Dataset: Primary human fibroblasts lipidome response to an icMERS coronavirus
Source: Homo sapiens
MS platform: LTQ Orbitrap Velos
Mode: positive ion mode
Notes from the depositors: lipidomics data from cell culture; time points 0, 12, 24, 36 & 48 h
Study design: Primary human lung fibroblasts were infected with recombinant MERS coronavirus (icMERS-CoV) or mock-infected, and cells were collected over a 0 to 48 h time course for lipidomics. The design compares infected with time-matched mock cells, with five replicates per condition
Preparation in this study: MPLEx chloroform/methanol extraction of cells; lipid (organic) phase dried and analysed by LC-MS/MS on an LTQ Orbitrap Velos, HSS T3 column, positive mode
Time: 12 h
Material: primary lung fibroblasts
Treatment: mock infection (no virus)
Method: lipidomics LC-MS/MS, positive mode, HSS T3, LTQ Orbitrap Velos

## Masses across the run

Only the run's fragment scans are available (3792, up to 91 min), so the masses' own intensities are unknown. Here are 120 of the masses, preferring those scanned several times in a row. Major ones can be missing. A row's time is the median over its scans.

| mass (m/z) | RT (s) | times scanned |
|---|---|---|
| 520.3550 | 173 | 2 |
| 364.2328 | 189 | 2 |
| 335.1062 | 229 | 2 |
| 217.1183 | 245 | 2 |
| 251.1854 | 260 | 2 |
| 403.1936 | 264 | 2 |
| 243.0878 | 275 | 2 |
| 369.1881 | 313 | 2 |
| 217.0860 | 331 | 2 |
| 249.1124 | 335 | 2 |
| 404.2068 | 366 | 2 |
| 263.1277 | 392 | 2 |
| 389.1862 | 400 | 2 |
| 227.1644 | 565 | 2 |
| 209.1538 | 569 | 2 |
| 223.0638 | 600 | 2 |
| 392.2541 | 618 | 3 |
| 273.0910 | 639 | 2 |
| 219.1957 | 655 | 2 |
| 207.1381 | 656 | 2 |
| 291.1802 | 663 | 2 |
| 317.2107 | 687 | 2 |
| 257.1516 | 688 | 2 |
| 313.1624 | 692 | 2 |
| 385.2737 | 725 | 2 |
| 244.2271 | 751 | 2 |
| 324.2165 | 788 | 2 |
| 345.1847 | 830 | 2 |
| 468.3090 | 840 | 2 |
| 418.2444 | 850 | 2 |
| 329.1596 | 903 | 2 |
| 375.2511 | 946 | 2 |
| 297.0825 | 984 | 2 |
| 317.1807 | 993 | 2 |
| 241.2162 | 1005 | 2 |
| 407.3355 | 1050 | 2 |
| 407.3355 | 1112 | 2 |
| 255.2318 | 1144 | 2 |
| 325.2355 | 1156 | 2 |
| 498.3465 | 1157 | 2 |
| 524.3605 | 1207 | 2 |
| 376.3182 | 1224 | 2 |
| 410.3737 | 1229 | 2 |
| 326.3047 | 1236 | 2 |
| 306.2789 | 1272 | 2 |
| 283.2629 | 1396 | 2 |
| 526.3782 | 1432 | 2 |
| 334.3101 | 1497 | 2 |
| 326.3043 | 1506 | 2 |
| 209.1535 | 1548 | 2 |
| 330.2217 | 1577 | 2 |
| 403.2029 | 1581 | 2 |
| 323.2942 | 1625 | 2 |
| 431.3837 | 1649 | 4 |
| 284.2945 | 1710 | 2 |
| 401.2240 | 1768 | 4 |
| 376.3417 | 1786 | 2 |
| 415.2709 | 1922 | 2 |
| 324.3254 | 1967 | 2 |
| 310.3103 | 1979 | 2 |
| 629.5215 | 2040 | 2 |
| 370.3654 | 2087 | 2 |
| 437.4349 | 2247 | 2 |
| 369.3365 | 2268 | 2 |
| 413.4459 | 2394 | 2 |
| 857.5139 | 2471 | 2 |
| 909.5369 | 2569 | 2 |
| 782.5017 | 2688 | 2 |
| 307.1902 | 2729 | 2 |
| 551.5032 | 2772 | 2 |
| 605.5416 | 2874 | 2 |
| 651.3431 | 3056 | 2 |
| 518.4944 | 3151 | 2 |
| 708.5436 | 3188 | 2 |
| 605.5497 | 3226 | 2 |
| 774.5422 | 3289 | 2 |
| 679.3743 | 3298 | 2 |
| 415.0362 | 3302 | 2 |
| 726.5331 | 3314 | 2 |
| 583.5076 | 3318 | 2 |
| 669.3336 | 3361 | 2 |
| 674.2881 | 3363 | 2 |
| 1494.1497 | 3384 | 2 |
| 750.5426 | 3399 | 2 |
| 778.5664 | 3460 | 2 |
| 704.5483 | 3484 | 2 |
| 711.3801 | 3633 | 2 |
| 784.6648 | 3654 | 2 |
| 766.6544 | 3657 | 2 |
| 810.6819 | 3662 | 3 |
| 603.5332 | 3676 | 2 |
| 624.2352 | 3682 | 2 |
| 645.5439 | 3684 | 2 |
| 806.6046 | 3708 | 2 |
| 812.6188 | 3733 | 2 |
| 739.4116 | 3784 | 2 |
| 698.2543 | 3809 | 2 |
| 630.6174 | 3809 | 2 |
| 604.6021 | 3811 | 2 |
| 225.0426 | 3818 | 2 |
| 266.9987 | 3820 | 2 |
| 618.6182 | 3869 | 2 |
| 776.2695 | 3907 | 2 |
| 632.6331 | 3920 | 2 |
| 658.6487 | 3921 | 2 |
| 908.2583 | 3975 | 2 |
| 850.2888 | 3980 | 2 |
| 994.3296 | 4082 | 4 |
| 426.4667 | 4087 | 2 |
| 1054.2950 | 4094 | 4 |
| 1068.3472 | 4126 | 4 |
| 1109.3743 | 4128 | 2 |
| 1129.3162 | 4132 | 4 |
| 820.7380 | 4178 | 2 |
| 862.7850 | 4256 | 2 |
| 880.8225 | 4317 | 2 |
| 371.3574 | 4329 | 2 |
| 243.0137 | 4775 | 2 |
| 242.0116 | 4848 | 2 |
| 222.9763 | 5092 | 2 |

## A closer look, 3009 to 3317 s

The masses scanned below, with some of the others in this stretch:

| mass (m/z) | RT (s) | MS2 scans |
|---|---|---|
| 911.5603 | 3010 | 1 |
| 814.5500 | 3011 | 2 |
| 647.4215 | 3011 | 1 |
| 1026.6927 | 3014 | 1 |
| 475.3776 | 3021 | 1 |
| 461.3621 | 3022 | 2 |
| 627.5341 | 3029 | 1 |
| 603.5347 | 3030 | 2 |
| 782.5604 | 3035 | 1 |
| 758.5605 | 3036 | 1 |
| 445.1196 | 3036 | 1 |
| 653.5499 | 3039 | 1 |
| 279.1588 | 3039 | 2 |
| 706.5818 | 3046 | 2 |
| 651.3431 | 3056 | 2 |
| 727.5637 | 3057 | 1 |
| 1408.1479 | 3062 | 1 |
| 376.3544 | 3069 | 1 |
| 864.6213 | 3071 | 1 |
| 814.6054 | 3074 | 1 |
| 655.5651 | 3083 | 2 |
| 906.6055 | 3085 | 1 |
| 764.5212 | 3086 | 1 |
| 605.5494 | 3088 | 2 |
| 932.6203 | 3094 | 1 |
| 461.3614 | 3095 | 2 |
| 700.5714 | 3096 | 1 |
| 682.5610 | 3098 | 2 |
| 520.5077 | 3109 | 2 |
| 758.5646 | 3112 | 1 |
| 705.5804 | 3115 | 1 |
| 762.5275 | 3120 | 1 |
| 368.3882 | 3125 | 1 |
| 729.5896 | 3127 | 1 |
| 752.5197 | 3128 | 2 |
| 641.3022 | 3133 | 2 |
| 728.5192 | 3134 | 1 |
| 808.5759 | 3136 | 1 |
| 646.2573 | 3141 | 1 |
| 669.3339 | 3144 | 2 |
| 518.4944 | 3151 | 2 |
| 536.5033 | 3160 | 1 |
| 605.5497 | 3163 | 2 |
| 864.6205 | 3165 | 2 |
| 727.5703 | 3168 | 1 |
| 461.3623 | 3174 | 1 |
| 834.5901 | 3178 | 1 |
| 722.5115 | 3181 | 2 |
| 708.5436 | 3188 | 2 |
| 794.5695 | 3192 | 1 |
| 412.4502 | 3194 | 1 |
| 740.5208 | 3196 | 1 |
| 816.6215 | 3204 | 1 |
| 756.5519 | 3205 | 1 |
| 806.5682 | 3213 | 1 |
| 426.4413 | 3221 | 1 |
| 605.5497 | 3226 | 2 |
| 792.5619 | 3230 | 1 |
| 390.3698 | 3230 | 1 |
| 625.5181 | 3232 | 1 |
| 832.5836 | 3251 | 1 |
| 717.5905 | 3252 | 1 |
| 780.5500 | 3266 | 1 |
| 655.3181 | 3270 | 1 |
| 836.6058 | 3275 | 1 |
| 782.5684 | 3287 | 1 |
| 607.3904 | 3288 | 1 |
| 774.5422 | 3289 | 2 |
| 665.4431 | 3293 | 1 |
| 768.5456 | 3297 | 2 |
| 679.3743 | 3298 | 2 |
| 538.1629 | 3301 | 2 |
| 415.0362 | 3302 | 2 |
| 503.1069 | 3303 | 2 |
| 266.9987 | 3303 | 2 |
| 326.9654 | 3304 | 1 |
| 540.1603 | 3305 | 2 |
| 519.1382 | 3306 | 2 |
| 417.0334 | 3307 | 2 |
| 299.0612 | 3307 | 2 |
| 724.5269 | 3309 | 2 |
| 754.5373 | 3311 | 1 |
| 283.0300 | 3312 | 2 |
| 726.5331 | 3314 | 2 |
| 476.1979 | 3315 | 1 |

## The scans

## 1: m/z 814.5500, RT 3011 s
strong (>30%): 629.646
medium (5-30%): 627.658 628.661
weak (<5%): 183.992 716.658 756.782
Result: Best ion formula, uncertain: C44H79NO10P+. What was isolated is the M+2 isotope of that ion.

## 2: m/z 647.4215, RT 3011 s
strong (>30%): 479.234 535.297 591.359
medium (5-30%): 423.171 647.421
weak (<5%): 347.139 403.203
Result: Losses from the precursor: C4H8 to 591.359. Tentative formulas, best first: C41H60O4P+ 0.47; C31H59N4O10+ 0.16.

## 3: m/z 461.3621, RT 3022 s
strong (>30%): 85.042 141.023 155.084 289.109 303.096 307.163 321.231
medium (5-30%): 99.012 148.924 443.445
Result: Best ion formula, uncertain: C29H49O4+. A better scan would help confirm this. Much of the strong signal is not assigned to this ion.

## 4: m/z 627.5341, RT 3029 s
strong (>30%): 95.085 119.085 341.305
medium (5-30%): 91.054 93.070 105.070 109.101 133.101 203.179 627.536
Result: Best ion formula, uncertain: C41H71O4+.
Peak formulas, by exact mass:
91.054 = C7H7+
93.070 = C7H9+
95.085 = C7H11+
105.070 = C8H9+
109.101 = C8H13+
119.085 = C9H11+
133.101 = C10H13+
203.179 = C15H23+
341.305 = C21H41O3+
627.536 = C41H71O4+ precursor

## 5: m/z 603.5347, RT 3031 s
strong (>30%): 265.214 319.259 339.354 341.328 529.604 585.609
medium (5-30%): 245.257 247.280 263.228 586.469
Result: The ion is C39H71O4+. A better scan would help confirm this. Much of the strong signal is not assigned to this ion.

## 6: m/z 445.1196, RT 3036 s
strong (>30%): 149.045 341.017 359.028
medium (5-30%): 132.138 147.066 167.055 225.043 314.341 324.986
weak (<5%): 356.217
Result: Reads as siloxane background ion. (p = 0.95)

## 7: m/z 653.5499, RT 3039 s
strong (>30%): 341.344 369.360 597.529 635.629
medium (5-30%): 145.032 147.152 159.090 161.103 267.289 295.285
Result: Best ion formula, uncertain: C43H73O4+. A better scan would help confirm this. Much of the strong signal is not assigned to this ion.

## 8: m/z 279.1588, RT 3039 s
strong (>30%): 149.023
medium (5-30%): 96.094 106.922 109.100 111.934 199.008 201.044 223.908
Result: Tentatively Dibutyl phthalate, CCCCOC(=O)c1ccccc1C(=O)OCCCC or a related isomer (C16H22O4, [M+H]+). (p = 0.52). Class: Benzene and substituted derivatives.
Peak formulas, by exact mass:
109.100 = C8H13+
149.023 = C8H5O3+

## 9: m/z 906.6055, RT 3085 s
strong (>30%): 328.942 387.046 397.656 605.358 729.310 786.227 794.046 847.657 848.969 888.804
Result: Best ion formula, uncertain: C47H89NO13P+. Much of the strong signal is not assigned to this ion.

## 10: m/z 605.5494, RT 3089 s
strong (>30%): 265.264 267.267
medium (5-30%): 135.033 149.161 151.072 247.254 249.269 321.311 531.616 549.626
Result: The ion is C39H73O4+. A better scan would help confirm this. Much of the strong signal is not assigned to this ion.

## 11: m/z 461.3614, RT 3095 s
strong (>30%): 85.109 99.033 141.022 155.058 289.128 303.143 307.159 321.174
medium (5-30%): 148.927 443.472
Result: Best ion formula, uncertain: C29H49O4+. A better scan would help confirm this. Much of the strong signal is not assigned to this ion.

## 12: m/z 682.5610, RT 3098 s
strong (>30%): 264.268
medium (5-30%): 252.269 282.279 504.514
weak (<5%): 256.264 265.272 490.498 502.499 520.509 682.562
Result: Tentatively the lipid HexCer 34:1;O2 (C40H77NO8, [M+H-H2O]+). (p = 0.53).
Peak formulas, by exact mass:
252.269 = C17H34N+
264.268 = C18H34N+
282.279 = C18H36NO+
504.514 = C34H66NO+
520.509 = C34H66NO2+
682.562 = C40H76NO7+ precursor

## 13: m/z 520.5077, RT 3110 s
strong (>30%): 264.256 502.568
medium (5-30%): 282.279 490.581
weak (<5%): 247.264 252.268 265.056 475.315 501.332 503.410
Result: Best ion formula, uncertain: C34H66NO2+. Much of the strong signal is not assigned to this ion.

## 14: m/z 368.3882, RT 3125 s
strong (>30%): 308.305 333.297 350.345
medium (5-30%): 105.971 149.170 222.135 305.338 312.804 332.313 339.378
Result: Best ion formula, uncertain: C24H50NO+. A better scan would help confirm this.

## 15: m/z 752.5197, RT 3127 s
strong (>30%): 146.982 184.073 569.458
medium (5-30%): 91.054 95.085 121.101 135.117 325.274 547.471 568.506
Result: Fragments with one fitting formula: 135.117 C10H15+, 121.101 C9H13+, 95.085 C7H11+, 91.054 C7H7+. Tentative formulas, best first: C40H76NNaO8P+ 0.37. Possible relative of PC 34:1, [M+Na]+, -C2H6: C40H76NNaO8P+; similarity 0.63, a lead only.

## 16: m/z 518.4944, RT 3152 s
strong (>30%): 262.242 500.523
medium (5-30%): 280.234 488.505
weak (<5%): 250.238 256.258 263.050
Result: The ion is C34H64NO2+. A better scan would help confirm this. Much of the strong signal is not assigned to this ion.

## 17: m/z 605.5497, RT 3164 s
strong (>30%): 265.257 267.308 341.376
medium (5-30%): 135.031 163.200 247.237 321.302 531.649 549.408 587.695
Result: Best ion formula, uncertain: C39H73O4+. Much of the strong signal is not assigned to this ion.

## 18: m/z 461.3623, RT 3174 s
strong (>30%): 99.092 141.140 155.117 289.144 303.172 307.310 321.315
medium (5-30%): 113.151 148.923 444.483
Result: The ion is C29H49O4+. A better scan would help confirm this. Much of the strong signal is not assigned to this ion.

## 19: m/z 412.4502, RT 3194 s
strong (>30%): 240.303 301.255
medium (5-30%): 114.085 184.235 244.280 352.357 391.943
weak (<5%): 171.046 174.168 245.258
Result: The ion is C27H58NO+. A better scan would help confirm this. Much of the strong signal is not assigned to this ion.

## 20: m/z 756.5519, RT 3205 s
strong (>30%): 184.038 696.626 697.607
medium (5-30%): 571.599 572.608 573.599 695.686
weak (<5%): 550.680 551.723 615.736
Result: Best ion formula, uncertain: C42H79NO8P+. Much of the strong signal is not assigned to this ion.

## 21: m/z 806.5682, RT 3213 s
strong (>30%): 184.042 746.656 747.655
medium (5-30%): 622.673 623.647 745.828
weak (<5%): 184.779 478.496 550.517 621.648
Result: Best ion formula, uncertain: C46H81NO8P+. Much of the strong signal is not assigned to this ion.

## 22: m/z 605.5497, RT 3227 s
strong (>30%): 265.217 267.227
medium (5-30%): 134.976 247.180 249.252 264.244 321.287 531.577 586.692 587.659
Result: Best ion formula, uncertain: C39H73O4+. (p = 0.59).
Peak formulas, by exact mass:
265.217 = C17H29O2+

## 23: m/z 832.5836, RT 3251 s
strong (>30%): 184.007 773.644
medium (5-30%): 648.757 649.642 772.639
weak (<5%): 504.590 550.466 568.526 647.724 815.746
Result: Best ion formula, uncertain: C48H83NO8P+. A better scan would help confirm this. Much of the strong signal is not assigned to this ion.

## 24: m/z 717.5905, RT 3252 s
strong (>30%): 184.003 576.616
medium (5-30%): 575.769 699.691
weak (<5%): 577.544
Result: Best ion formula, uncertain: C40H82N2O6P+.

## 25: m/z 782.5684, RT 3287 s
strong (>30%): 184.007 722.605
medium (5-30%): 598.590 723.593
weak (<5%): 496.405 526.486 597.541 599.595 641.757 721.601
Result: Best ion formula, uncertain: C44H81NO8P+. (p = 0.60).
Peak formulas, by exact mass:
598.590 = C41H76NO+

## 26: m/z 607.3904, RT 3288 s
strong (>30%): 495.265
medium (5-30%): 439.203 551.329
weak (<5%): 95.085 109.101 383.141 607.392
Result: C38H56O4P+; most likely C38H55O4P as [M+H]+. No structure assigned. (p = 0.88). Class: Organic phosphoric acids and derivatives.
Possible structures for C38H55O4P [M+H]+ (probability):
CC(C)(C)c1ccc(OP(=O)(Oc2ccc(C(C)(C)C)cc2C(C)(C)C)Oc2ccc(C(C)(C)C)cc2C(C)(C)C)cc1 (in silico) (16%)
(2-tert-butylphenyl) bis(2,4-ditert-butylphenyl) phosphate, CC(C)(C)c1ccc(OP(=O)(Oc2ccccc2C(C)(C)C)Oc2ccc(C(C)(C)C)cc2C(C)(C)C)c(C(C)(C)C)c1 (4%)
other (80%)
Peak formulas, by exact mass:
439.203 = C26H32O4P+
495.265 = C30H40O4P+
551.329 = C34H48O4P+ (loss of C4H8)
607.392 = C38H56O4P+ precursor

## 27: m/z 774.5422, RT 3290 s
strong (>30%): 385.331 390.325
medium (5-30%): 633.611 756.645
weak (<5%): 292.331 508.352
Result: Tentatively the lipid PE 40:6 (C45H78NO8P, [M+H-H2O]+). (p = 0.51).
Peak formulas, by exact mass:
385.331 = C23H45O4+

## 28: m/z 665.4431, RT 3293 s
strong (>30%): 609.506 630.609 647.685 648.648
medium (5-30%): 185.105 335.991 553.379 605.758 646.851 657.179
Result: Best ion formula, uncertain: C39H58FN4O4+. Much of the strong signal is not assigned to this ion.

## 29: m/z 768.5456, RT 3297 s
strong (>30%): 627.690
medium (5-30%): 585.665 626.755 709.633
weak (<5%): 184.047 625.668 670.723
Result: Best ion formula, uncertain: C43H77NO8P+. What was isolated is the M+2 isotope of that ion.

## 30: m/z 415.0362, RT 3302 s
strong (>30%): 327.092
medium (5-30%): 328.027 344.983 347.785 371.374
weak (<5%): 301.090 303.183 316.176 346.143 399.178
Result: Reads as inorganic or metal-containing ion. A better scan would help confirm this. (p = 0.78)

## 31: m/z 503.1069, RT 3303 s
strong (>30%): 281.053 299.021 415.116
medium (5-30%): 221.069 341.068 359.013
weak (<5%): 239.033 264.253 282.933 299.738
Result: Reads as siloxane background ion. A better scan would help confirm this. (p = 0.93)

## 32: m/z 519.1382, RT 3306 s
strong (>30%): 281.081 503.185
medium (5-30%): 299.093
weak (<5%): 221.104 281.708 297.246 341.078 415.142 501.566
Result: Reads as siloxane background ion. A better scan would help confirm this. (p = 0.93)

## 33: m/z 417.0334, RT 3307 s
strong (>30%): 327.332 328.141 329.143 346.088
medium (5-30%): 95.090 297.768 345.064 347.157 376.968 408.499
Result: Reads as inorganic or metal-containing ion. A better scan would help confirm this. (p = 0.78)

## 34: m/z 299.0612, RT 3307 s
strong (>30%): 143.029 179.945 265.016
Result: Best ion formula, uncertain: C12H16N2O3PS+.

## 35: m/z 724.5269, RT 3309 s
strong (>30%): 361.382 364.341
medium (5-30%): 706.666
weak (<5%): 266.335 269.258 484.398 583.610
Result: The ion is C41H75NO7P+. A better scan would help confirm this. Much of the strong signal is not assigned to this ion.

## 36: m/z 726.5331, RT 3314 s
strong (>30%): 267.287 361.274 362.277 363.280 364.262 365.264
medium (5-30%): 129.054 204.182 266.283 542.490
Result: Best ion formula, uncertain: C41H75NO7P+. What was isolated is the M+2 isotope of that ion. (p = 0.76)

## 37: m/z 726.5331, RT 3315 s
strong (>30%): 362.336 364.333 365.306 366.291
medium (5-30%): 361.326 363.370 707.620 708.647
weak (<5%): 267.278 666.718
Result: Best ion formula, uncertain: C41H75NO7P+. What was isolated is the M+2 isotope of that ion. (p = 0.52)

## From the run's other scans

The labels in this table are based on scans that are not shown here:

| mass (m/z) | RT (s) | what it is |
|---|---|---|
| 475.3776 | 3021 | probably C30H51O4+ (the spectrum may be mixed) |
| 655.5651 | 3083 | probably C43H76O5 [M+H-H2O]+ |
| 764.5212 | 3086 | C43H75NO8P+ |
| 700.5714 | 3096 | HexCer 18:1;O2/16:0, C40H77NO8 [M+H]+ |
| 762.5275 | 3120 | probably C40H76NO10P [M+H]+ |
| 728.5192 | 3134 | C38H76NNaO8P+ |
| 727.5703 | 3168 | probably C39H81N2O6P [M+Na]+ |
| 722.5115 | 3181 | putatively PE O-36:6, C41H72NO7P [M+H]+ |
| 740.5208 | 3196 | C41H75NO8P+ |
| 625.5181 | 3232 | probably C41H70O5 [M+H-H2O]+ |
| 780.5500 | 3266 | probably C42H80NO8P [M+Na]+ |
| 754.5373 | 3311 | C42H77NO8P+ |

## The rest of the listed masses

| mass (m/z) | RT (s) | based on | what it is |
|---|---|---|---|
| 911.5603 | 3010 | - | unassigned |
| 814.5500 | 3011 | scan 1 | perhaps an isotope peak of C44H79NO10P+ |
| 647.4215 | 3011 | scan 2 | unassigned |
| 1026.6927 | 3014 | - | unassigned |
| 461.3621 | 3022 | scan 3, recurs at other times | tentatively C29H49O4+ (the spectrum may be mixed) (perhaps background, or a peak's tail) |
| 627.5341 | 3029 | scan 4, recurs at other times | tentatively C41H71O4+ (perhaps background, or a peak's tail) |
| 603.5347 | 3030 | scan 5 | probably C39H71O4+ (the spectrum may be mixed) |
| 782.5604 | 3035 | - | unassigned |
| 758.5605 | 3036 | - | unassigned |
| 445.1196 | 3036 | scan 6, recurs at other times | probably a siloxane background ion (perhaps background, or a peak's tail) |
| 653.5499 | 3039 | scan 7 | tentatively C43H73O4+ (the spectrum may be mixed) |
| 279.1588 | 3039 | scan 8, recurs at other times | tentatively Dibutyl phthalate or an isomer, C16H22O4 [M+H]+, usually a lab contaminant (perhaps background, or a peak's tail) |
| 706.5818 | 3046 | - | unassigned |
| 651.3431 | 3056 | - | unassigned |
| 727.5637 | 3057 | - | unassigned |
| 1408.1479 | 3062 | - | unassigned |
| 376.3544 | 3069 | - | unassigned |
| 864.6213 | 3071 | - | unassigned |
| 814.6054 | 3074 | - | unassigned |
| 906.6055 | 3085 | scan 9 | tentatively C47H89NO13P+ (the spectrum may be mixed) |
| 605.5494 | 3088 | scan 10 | probably C39H73O4+ (the spectrum may be mixed) |
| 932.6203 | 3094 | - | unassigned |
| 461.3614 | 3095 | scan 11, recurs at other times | tentatively C29H49O4+ (the spectrum may be mixed) (perhaps background, or a peak's tail) |
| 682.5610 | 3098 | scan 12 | tentatively HexCer 34:1;O2, C40H77NO8 [M+H-H2O]+ |
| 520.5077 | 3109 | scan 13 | tentatively C34H66NO2+ (the spectrum may be mixed) |
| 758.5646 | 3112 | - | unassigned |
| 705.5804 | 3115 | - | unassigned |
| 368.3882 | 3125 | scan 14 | tentatively C24H50NO+ |
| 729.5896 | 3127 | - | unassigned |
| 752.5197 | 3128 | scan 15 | unassigned |
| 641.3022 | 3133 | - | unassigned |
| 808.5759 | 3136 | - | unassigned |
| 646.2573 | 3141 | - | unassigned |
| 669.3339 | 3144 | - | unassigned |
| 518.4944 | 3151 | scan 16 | probably C34H64NO2+ (the spectrum may be mixed) |
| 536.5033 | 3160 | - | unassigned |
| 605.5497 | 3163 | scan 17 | tentatively C39H73O4+ (the spectrum may be mixed) |
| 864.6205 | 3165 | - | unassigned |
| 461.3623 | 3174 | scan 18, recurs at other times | probably C29H49O4+ (the spectrum may be mixed) (perhaps background, or a peak's tail) |
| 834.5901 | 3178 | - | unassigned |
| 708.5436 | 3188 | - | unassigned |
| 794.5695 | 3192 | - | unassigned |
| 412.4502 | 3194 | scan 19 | probably C27H58NO+ (the spectrum may be mixed) |
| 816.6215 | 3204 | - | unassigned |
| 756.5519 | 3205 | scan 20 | tentatively C42H79NO8P+ (the spectrum may be mixed) |
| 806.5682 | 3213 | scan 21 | tentatively C46H81NO8P+ (the spectrum may be mixed) |
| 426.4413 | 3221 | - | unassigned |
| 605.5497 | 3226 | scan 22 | tentatively C39H73O4+ |
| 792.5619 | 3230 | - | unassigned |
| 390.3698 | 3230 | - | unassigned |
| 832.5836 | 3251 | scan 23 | tentatively C48H83NO8P+ (the spectrum may be mixed) |
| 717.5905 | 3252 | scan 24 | tentatively C40H82N2O6P+ |
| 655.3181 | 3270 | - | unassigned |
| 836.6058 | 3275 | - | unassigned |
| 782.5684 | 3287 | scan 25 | tentatively C44H81NO8P+ |
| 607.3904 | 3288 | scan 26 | probably C38H55O4P [M+H]+ |
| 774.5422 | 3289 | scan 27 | tentatively PE 40:6, C45H78NO8P [M+H-H2O]+ |
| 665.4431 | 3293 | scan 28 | tentatively C39H58FN4O4+ (the spectrum may be mixed) |
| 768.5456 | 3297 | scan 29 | perhaps an isotope peak of C43H77NO8P+ |
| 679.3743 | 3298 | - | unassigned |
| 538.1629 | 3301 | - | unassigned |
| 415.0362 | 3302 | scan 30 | probably an inorganic or metal-containing ion |
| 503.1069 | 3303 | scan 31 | probably a siloxane background ion |
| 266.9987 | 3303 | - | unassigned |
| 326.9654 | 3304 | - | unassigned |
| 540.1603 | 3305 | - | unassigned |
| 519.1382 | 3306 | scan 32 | probably a siloxane background ion |
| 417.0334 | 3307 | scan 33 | probably an inorganic or metal-containing ion |
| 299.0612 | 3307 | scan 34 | tentatively C12H16N2O3PS+ |
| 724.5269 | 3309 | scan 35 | probably C41H75NO7P+ (the spectrum may be mixed) |
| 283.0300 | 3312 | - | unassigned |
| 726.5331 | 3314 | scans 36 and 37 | perhaps an isotope peak of C41H75NO7P+ |
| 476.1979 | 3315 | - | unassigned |